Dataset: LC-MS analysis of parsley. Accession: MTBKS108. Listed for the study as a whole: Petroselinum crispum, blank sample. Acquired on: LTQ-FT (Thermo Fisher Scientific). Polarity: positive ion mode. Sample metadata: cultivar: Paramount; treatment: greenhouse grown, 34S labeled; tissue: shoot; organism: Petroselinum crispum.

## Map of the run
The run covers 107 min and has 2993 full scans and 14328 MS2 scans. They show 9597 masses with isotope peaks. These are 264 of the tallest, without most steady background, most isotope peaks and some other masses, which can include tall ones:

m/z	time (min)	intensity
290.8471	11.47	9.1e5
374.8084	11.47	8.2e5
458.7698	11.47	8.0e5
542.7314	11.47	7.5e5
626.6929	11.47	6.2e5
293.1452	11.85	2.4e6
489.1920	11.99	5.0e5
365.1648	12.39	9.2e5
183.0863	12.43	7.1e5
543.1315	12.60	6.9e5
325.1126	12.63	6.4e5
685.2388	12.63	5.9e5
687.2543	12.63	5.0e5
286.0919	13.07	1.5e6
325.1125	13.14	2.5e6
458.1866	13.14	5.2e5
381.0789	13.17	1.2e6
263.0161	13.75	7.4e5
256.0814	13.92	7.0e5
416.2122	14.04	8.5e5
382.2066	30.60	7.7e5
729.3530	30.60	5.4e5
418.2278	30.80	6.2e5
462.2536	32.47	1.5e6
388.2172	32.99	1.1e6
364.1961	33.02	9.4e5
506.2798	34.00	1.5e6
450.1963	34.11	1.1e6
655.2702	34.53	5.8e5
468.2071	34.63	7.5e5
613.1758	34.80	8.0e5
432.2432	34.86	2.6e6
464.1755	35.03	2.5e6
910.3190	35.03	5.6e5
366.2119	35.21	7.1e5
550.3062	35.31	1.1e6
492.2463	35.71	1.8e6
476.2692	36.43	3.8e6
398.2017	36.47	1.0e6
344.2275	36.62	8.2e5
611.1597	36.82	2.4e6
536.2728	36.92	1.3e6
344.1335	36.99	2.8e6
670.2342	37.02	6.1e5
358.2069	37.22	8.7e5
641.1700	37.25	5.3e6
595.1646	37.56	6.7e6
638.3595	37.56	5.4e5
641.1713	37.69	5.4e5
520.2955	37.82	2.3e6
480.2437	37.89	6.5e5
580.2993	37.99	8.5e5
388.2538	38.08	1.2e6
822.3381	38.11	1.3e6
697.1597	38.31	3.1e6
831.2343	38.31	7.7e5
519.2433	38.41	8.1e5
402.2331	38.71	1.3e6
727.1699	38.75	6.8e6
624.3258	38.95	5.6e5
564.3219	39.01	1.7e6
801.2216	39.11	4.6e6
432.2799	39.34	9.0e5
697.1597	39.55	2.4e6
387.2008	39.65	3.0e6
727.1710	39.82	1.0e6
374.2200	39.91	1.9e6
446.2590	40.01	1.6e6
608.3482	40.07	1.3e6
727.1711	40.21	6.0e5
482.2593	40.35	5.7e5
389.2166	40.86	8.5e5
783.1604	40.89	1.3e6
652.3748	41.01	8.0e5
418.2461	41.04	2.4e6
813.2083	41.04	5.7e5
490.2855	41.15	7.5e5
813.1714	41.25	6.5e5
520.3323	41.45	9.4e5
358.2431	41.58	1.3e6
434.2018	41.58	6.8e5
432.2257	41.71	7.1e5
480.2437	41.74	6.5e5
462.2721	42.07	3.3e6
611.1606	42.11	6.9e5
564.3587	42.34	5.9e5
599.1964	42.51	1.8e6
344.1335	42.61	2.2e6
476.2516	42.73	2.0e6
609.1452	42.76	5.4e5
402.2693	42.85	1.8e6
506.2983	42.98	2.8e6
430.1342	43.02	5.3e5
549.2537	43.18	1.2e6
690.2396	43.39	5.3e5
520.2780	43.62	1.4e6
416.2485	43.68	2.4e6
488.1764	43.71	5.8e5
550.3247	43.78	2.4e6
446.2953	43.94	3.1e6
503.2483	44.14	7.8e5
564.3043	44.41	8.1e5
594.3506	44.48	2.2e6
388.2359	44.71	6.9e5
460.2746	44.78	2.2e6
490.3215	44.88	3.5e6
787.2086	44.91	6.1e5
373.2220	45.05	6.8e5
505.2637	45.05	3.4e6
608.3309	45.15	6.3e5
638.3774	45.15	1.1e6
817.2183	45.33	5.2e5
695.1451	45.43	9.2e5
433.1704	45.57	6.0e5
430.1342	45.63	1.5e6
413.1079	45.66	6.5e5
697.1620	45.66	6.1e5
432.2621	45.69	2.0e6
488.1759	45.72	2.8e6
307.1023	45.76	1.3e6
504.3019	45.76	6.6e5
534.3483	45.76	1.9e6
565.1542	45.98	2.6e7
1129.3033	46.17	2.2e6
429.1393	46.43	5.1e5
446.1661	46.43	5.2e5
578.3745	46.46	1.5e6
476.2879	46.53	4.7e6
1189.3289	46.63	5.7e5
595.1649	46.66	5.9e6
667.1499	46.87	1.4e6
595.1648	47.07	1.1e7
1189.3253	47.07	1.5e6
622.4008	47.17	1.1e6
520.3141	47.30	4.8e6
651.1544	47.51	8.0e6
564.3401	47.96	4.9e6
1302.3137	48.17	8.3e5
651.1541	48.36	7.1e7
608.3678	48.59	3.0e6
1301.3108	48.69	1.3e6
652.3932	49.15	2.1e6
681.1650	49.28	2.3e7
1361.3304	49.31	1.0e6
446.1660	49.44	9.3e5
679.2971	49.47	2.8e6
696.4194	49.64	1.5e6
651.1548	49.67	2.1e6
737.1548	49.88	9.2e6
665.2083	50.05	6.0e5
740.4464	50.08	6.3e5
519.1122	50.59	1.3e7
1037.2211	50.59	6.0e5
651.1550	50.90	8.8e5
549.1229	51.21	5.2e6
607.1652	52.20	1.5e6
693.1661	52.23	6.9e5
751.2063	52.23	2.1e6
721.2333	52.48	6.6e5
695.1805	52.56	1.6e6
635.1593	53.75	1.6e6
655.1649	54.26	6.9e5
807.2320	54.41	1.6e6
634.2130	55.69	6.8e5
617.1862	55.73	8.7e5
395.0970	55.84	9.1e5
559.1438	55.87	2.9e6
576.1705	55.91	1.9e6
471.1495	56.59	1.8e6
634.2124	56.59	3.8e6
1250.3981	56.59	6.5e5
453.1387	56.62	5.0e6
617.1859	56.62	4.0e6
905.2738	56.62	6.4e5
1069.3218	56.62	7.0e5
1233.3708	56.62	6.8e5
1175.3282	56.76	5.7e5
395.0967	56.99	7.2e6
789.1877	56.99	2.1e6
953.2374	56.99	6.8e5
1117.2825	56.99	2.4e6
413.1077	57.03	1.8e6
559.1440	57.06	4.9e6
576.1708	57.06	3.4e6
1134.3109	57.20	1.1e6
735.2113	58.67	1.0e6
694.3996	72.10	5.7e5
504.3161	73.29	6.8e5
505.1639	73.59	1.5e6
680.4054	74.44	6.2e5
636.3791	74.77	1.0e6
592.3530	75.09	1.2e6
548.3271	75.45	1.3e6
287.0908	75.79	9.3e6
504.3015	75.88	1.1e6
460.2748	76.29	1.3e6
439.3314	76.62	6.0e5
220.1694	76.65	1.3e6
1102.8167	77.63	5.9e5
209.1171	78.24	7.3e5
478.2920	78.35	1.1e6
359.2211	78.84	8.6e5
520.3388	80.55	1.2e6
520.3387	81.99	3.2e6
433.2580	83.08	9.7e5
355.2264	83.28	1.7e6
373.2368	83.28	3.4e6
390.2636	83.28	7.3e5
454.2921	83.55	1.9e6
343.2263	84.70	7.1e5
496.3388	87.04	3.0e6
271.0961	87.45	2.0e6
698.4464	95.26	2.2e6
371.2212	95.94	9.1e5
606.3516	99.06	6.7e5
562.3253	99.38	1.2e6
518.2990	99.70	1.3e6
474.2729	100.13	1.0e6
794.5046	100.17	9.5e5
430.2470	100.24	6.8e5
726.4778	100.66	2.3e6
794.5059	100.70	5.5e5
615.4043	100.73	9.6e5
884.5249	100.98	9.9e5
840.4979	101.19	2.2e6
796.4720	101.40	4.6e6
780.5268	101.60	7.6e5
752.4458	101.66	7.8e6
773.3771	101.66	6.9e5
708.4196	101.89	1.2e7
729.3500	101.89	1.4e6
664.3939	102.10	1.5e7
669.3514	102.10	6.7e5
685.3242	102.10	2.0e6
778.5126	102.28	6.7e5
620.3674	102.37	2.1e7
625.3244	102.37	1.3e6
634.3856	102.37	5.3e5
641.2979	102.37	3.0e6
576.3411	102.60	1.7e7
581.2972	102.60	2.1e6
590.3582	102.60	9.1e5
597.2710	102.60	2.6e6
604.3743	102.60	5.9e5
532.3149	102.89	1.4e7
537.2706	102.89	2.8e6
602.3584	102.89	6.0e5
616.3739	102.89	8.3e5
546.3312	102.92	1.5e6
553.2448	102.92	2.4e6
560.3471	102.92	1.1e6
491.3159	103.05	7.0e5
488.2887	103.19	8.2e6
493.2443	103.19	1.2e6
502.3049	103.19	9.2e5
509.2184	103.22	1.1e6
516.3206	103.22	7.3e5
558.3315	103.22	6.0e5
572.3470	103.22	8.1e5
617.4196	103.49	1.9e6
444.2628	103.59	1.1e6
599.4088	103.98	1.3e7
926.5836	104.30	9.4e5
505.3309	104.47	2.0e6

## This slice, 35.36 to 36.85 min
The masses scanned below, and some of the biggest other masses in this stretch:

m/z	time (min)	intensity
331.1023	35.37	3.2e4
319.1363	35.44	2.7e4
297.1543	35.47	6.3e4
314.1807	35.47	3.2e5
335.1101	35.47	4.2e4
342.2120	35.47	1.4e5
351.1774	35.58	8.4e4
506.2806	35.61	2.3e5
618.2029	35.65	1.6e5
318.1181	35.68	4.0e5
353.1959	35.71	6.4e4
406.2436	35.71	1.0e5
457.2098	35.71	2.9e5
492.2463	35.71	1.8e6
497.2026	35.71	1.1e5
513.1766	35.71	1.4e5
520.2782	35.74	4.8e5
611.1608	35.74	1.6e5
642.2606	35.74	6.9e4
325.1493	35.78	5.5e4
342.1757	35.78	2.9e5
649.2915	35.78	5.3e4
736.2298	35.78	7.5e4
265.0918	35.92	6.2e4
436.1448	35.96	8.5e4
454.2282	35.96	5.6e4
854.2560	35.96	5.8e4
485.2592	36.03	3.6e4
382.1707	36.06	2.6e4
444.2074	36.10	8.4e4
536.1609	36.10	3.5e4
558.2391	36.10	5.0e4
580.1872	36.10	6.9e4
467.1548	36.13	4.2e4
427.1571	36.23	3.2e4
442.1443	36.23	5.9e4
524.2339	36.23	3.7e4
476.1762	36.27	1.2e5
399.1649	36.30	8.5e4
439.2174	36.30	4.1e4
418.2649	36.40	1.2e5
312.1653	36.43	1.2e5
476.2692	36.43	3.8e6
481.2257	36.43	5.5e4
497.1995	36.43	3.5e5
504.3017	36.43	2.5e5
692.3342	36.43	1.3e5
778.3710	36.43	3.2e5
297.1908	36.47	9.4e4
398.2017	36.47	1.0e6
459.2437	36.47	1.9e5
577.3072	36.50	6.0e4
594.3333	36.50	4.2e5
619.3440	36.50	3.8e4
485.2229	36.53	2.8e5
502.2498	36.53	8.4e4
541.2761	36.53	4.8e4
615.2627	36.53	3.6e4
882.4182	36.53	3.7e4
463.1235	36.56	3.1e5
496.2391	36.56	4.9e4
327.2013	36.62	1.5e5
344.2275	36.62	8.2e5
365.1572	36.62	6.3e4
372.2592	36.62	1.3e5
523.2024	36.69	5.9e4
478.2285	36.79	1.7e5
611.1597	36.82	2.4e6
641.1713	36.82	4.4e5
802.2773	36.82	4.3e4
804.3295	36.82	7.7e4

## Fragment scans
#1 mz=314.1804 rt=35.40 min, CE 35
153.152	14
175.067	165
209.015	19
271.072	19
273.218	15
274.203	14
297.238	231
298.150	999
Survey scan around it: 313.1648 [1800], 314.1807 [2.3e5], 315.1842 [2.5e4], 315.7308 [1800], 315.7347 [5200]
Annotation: Tentative formulas, best first: C12H28NO8+, score 0.51.

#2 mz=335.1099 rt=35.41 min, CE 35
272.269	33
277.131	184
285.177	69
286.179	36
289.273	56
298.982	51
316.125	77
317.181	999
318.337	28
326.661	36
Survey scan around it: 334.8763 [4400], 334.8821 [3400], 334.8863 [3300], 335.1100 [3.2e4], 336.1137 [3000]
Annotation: Ion formula probably C12H24KO8+. Another ion of the same compound would help confirm this. Much of the strong signal is not assigned to this ion.

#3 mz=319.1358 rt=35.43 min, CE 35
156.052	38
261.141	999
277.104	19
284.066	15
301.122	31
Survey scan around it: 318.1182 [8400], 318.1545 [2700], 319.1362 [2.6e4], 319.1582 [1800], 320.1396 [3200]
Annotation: Appears at about the same time as scan 2, and together they fit one molecule, C12H24O8, as [M+K]+ there and [M+Na]+ here. The ion is then C12H24NaO8+.

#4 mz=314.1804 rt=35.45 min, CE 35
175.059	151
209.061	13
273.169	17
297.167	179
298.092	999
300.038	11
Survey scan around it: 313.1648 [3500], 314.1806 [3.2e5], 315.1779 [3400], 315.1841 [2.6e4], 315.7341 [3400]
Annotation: Comes out with scan 2, and together they fit one molecule, C12H24O8, as [M+K]+ there and [M+NH4]+ here. The ion is then C12H28NO8+.

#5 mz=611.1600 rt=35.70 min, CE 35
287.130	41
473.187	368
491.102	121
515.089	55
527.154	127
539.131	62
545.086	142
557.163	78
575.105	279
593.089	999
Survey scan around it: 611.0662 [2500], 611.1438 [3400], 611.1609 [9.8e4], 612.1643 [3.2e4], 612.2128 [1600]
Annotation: Ion formula probably C27H31O16+. A better scan would help confirm this. Much of the strong signal is not assigned to this ion.

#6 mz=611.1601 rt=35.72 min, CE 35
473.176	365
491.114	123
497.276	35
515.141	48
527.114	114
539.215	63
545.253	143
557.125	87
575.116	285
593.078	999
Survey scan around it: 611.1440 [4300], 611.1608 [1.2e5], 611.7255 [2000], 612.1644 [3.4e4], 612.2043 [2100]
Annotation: Ion formula probably C27H31O16+. A better scan would help confirm this. Much of the strong signal is not assigned to this ion.

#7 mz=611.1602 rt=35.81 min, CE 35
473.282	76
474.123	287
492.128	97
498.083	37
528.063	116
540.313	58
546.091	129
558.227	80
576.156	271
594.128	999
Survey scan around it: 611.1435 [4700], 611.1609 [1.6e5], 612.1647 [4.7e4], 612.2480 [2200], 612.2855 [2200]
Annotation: Ion formula probably C27H31O16+. A better scan would help confirm this.

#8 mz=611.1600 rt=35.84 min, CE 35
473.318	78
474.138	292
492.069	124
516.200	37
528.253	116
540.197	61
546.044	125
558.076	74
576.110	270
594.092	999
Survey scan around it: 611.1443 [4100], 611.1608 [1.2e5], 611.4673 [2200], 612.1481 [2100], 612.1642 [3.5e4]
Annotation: Ion formula probably C27H31O16+. Much of the strong signal is not assigned to this ion.

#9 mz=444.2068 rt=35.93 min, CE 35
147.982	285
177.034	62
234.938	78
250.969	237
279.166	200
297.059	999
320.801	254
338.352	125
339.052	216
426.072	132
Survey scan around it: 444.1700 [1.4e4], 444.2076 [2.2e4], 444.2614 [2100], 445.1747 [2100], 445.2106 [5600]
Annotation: Ion formula C17H34NO12+; adduct and structure open. A better scan would help confirm this. Much of the strong signal is not assigned to this ion.

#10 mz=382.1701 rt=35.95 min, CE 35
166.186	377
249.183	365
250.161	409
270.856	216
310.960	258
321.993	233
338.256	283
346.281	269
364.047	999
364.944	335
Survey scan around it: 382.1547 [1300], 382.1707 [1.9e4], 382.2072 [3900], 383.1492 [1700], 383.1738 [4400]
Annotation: No annotation.

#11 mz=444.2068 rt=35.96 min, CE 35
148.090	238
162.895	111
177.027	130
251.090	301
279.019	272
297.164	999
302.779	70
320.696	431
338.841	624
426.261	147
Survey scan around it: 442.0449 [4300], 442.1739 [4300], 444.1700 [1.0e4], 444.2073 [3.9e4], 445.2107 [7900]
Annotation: Ion formula C17H34NO12+; adduct and structure open. A better scan would help confirm this. Much of the strong signal is not assigned to this ion.

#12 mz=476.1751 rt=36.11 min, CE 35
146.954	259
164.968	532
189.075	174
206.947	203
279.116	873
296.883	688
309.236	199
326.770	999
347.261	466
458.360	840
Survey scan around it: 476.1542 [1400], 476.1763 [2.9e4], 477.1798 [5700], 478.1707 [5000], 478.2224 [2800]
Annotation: Ion formula C20H30NO12+; adduct and structure open. A better scan would help confirm this. Much of the strong signal is not assigned to this ion.

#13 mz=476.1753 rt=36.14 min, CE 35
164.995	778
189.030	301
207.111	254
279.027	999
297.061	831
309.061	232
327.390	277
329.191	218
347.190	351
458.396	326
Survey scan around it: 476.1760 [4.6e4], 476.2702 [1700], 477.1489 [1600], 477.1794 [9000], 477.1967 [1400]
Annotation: Ion formula C20H30NO12+; adduct and structure open. A better scan would help confirm this. Much of the strong signal is not assigned to this ion.

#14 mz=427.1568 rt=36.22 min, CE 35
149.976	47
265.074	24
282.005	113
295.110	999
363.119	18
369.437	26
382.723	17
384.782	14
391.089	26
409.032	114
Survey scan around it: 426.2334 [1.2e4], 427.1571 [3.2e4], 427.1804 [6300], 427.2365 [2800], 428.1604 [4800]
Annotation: Not annotated.

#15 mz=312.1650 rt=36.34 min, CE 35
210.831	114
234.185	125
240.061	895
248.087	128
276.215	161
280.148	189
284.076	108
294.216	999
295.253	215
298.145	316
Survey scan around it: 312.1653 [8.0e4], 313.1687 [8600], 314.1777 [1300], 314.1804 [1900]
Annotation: No annotation.

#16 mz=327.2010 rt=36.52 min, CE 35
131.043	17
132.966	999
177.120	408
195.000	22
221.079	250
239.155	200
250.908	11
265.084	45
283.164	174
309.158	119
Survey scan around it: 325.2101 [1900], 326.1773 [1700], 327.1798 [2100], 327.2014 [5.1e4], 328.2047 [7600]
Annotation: Ion formula C14H31O8+; adduct and structure open. A better scan would help confirm this. Much of the strong signal is not assigned to this ion.

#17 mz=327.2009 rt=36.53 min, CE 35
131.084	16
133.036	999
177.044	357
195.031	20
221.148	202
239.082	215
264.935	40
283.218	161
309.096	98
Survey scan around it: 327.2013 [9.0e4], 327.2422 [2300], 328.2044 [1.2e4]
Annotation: Ion formula C14H31O8+; adduct and structure open. A better scan would help confirm this. Much of the strong signal is not assigned to this ion.

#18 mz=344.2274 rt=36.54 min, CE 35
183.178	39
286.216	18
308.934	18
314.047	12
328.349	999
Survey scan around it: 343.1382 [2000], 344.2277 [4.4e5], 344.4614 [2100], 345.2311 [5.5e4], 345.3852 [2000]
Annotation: Ion formula probably C14H34NO8+. Another ion of the same compound would help confirm this. Much of the strong signal is not assigned to this ion.

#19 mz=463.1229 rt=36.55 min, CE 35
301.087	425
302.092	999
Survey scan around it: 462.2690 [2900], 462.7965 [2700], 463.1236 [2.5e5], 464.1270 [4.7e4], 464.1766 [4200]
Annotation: Ion formula C22H23O11+; adduct and structure open. A better scan would help confirm this.

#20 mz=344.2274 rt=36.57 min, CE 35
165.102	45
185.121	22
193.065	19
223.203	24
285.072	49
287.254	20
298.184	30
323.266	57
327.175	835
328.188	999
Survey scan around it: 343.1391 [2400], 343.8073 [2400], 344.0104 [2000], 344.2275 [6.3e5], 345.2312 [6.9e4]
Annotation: Ion formula probably C14H34NO8+. Another ion of the same compound would help confirm this. Much of the strong signal is not assigned to this ion.

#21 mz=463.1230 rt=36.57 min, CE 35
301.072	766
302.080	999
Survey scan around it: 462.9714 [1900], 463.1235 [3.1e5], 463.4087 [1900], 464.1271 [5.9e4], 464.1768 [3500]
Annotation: Ion formula C22H23O11+; adduct and structure open. Estimated probability 0.96.
Candidates for C22H22O11 [M+H]+, with the chance of each: COc1cc(O)c2c(=O)c(OC3OC(CO)C(O)C(O)C3O)c(-c3ccc(O)cc3)oc2c1 0.07 | Leptosin, COc1c(OC2OC(CO)C(O)C(O)C2O)ccc2c1OC(=Cc1ccc(O)c(O)c1)C2=O 0.05 | not listed 0.88
Peak assignments: m/z 302.080 C16H14O6+•

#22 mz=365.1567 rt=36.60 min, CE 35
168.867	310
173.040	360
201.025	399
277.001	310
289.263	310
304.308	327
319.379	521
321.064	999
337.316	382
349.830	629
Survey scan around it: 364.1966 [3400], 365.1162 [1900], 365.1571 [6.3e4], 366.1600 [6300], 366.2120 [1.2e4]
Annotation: Ion formula C14H30KO8+; adduct and structure open. Another ion of the same compound would help confirm this. Much of the strong signal is not assigned to this ion.

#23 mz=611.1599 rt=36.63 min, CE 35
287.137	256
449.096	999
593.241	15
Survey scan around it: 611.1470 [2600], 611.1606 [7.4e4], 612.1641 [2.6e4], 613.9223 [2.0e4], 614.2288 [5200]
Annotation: Ion formula probably C27H31O16+. A better scan would help confirm this.

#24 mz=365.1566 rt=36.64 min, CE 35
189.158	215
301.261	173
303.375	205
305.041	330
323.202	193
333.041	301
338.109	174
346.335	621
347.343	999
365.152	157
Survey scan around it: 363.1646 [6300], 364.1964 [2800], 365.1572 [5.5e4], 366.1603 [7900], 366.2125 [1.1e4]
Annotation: Ion formula C14H30KO8+; adduct and structure open. Another ion of the same compound would help confirm this. Much of the strong signal is not assigned to this ion.

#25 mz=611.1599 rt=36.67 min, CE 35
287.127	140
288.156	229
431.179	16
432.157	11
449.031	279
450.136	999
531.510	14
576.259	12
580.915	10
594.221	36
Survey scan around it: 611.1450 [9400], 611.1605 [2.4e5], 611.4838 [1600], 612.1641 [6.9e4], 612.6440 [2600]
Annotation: Ion formula probably C27H31O16+. Estimated probability 0.78.
Peak assignments: m/z 450.136 C18H26O13+• | m/z 287.127 C17H19O4+

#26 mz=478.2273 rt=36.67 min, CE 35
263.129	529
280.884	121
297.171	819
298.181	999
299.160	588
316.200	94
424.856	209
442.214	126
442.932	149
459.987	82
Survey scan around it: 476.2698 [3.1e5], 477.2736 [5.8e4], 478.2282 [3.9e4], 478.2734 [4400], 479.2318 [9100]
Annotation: No annotation.

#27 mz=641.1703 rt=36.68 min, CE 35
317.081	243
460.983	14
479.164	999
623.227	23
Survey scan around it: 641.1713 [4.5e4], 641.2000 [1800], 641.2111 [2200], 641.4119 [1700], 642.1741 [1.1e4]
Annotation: Ion formula probably C28H33O17+. A better scan would help confirm this.

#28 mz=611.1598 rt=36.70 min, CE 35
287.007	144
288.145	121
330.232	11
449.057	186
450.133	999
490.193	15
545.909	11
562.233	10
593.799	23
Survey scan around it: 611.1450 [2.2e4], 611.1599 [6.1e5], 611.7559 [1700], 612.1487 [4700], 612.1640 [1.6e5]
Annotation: Ion formula probably C27H31O16+. A better scan would help confirm this.

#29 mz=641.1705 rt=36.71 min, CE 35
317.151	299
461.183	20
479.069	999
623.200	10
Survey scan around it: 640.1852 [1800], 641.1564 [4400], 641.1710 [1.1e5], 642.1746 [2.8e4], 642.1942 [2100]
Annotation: Ion formula probably C28H33O17+.

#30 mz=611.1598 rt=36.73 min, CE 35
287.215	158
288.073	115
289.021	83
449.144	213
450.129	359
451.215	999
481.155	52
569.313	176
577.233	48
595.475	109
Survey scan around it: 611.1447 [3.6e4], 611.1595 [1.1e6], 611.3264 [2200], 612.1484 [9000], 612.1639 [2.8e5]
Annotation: Ion formula C27H31O16+; adduct and structure open. A better scan would help confirm this. Much of the strong signal is not assigned to this ion.

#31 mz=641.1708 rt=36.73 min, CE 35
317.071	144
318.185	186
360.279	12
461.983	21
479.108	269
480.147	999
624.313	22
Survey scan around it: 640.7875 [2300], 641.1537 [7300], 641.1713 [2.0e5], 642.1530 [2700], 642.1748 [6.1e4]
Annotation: [M+H]+ of C28H32O17: Isorhamnetin-3,7-di-O-glucoside, COc1cc(-c2oc3cc(OC4OC(CO)C(O)C(O)C4O)cc(O)c3c(=O)c2OC2OC(CO)C(O)C(O)C2O)ccc1O, or an isomer much like it. Estimated probability 0.93. Likely class: Flavonoids. A better scan would help confirm this.
Peak assignments: m/z 480.147 C19H28O14+• | m/z 317.071 C9H17O12+

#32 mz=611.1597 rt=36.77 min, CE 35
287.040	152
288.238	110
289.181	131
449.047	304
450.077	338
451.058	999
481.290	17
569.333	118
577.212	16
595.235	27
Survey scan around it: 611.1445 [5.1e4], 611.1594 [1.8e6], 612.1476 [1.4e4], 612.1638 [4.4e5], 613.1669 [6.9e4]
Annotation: Ion formula probably C27H31O16+. A better scan would help confirm this. Much of the strong signal is not assigned to this ion.

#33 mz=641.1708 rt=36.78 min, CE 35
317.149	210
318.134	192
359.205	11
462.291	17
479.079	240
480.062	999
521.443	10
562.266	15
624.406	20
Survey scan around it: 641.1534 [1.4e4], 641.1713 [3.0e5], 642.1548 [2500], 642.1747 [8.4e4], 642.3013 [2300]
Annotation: Ion formula probably C28H33O17+. A better scan would help confirm this. Much of the strong signal is not assigned to this ion.

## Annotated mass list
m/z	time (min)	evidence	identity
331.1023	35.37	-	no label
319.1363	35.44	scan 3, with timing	probably [M+Na]+ of the molecule that gives 314.1807 (tentatively C12H24O8), in a PEG-type series, so probably a contaminant
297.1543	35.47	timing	probably [M+H]+ of the molecule that gives 314.1807 (tentatively C12H24O8), in a PEG-type series, so probably a contaminant
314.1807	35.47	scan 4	tentatively C12H28NO8+ (the spectrum may be mixed), which with 297.1543, 319.1363 and 335.1101 fits [M+NH4]+ of C12H24O8, in a PEG-type series, so probably a contaminant
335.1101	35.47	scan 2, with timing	probably [M+K]+ of the molecule that gives 314.1807 (tentatively C12H24O8), in a PEG-type series, so probably a contaminant
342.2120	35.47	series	likely an ethoxylated polymer, in a series 44.026 Da apart in neutral mass
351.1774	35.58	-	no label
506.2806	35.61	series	likely an ethoxylated polymer, in a series 44.026 Da apart in neutral mass
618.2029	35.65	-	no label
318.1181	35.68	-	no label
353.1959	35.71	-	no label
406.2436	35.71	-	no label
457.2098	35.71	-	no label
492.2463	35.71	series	likely an ethoxylated polymer, in a series 44.026 Da apart in neutral mass
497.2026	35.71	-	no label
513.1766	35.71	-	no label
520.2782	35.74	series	likely an ethoxylated polymer, in a series 44.026 Da apart in neutral mass
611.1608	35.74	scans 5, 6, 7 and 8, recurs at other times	tentatively C27H31O16+ (the spectrum may be mixed) (perhaps background, or a peak's tail)
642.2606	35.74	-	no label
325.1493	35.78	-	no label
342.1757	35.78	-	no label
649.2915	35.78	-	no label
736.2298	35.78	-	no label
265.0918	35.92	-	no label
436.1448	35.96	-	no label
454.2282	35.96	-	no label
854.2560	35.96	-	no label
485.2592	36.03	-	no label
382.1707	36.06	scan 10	no label
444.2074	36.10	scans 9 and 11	probably C17H34NO12+ (the spectrum may be mixed)
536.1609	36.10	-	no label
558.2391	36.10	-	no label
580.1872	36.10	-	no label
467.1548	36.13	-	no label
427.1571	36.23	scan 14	no label
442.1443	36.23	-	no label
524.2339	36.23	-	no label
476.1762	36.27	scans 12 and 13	probably C20H30NO12+ (the spectrum may be mixed)
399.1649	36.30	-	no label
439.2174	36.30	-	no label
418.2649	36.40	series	likely an ethoxylated polymer, in a series 44.026 Da apart in neutral mass
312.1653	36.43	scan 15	no label
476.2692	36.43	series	likely an ethoxylated polymer, in a series 44.026 Da apart in neutral mass
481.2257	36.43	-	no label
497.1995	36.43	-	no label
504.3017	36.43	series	likely an ethoxylated polymer, in a series 44.026 Da apart in neutral mass
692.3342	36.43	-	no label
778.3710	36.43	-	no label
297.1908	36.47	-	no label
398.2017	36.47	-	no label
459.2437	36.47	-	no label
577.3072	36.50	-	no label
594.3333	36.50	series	likely an ethoxylated polymer, in a series 44.026 Da apart in neutral mass
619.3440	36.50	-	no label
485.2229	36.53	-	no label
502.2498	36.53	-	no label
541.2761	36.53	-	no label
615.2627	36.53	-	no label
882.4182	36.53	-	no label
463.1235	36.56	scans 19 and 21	probably C22H23O11+
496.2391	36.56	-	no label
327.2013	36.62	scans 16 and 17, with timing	probably [M+H]+ of the molecule that gives 365.1572 (C14H30O8)
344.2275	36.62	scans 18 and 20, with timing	probably [M+NH4]+ of the molecule that gives 365.1572 (C14H30O8)
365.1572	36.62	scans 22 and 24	probably C14H30KO8+ (the spectrum may be mixed), which with 327.2013 and 344.2275 fits [M+K]+ of C14H30O8
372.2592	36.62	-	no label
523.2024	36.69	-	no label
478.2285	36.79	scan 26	no label
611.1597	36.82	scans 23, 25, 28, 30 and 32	tentatively C27H31O16+
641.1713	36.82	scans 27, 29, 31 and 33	likely Isorhamnetin-3,7-di-O-glucoside or an isomer, C28H32O17 [M+H]+
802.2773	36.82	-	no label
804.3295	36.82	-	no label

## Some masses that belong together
- At 35.47 min, 4 masses probably come from one molecule, C12H24O8, in a PEG-type series, so probably a contaminant: 314.1807 [M+NH4]+, 297.1543 [M+H]+, 319.1363 [M+Na]+ and 335.1101 [M+K]+.
- At 36.62 min, 3 masses probably come from one molecule, C14H30O8: 365.1572 [M+K]+, 327.2013 [M+H]+ and 344.2275 [M+NH4]+.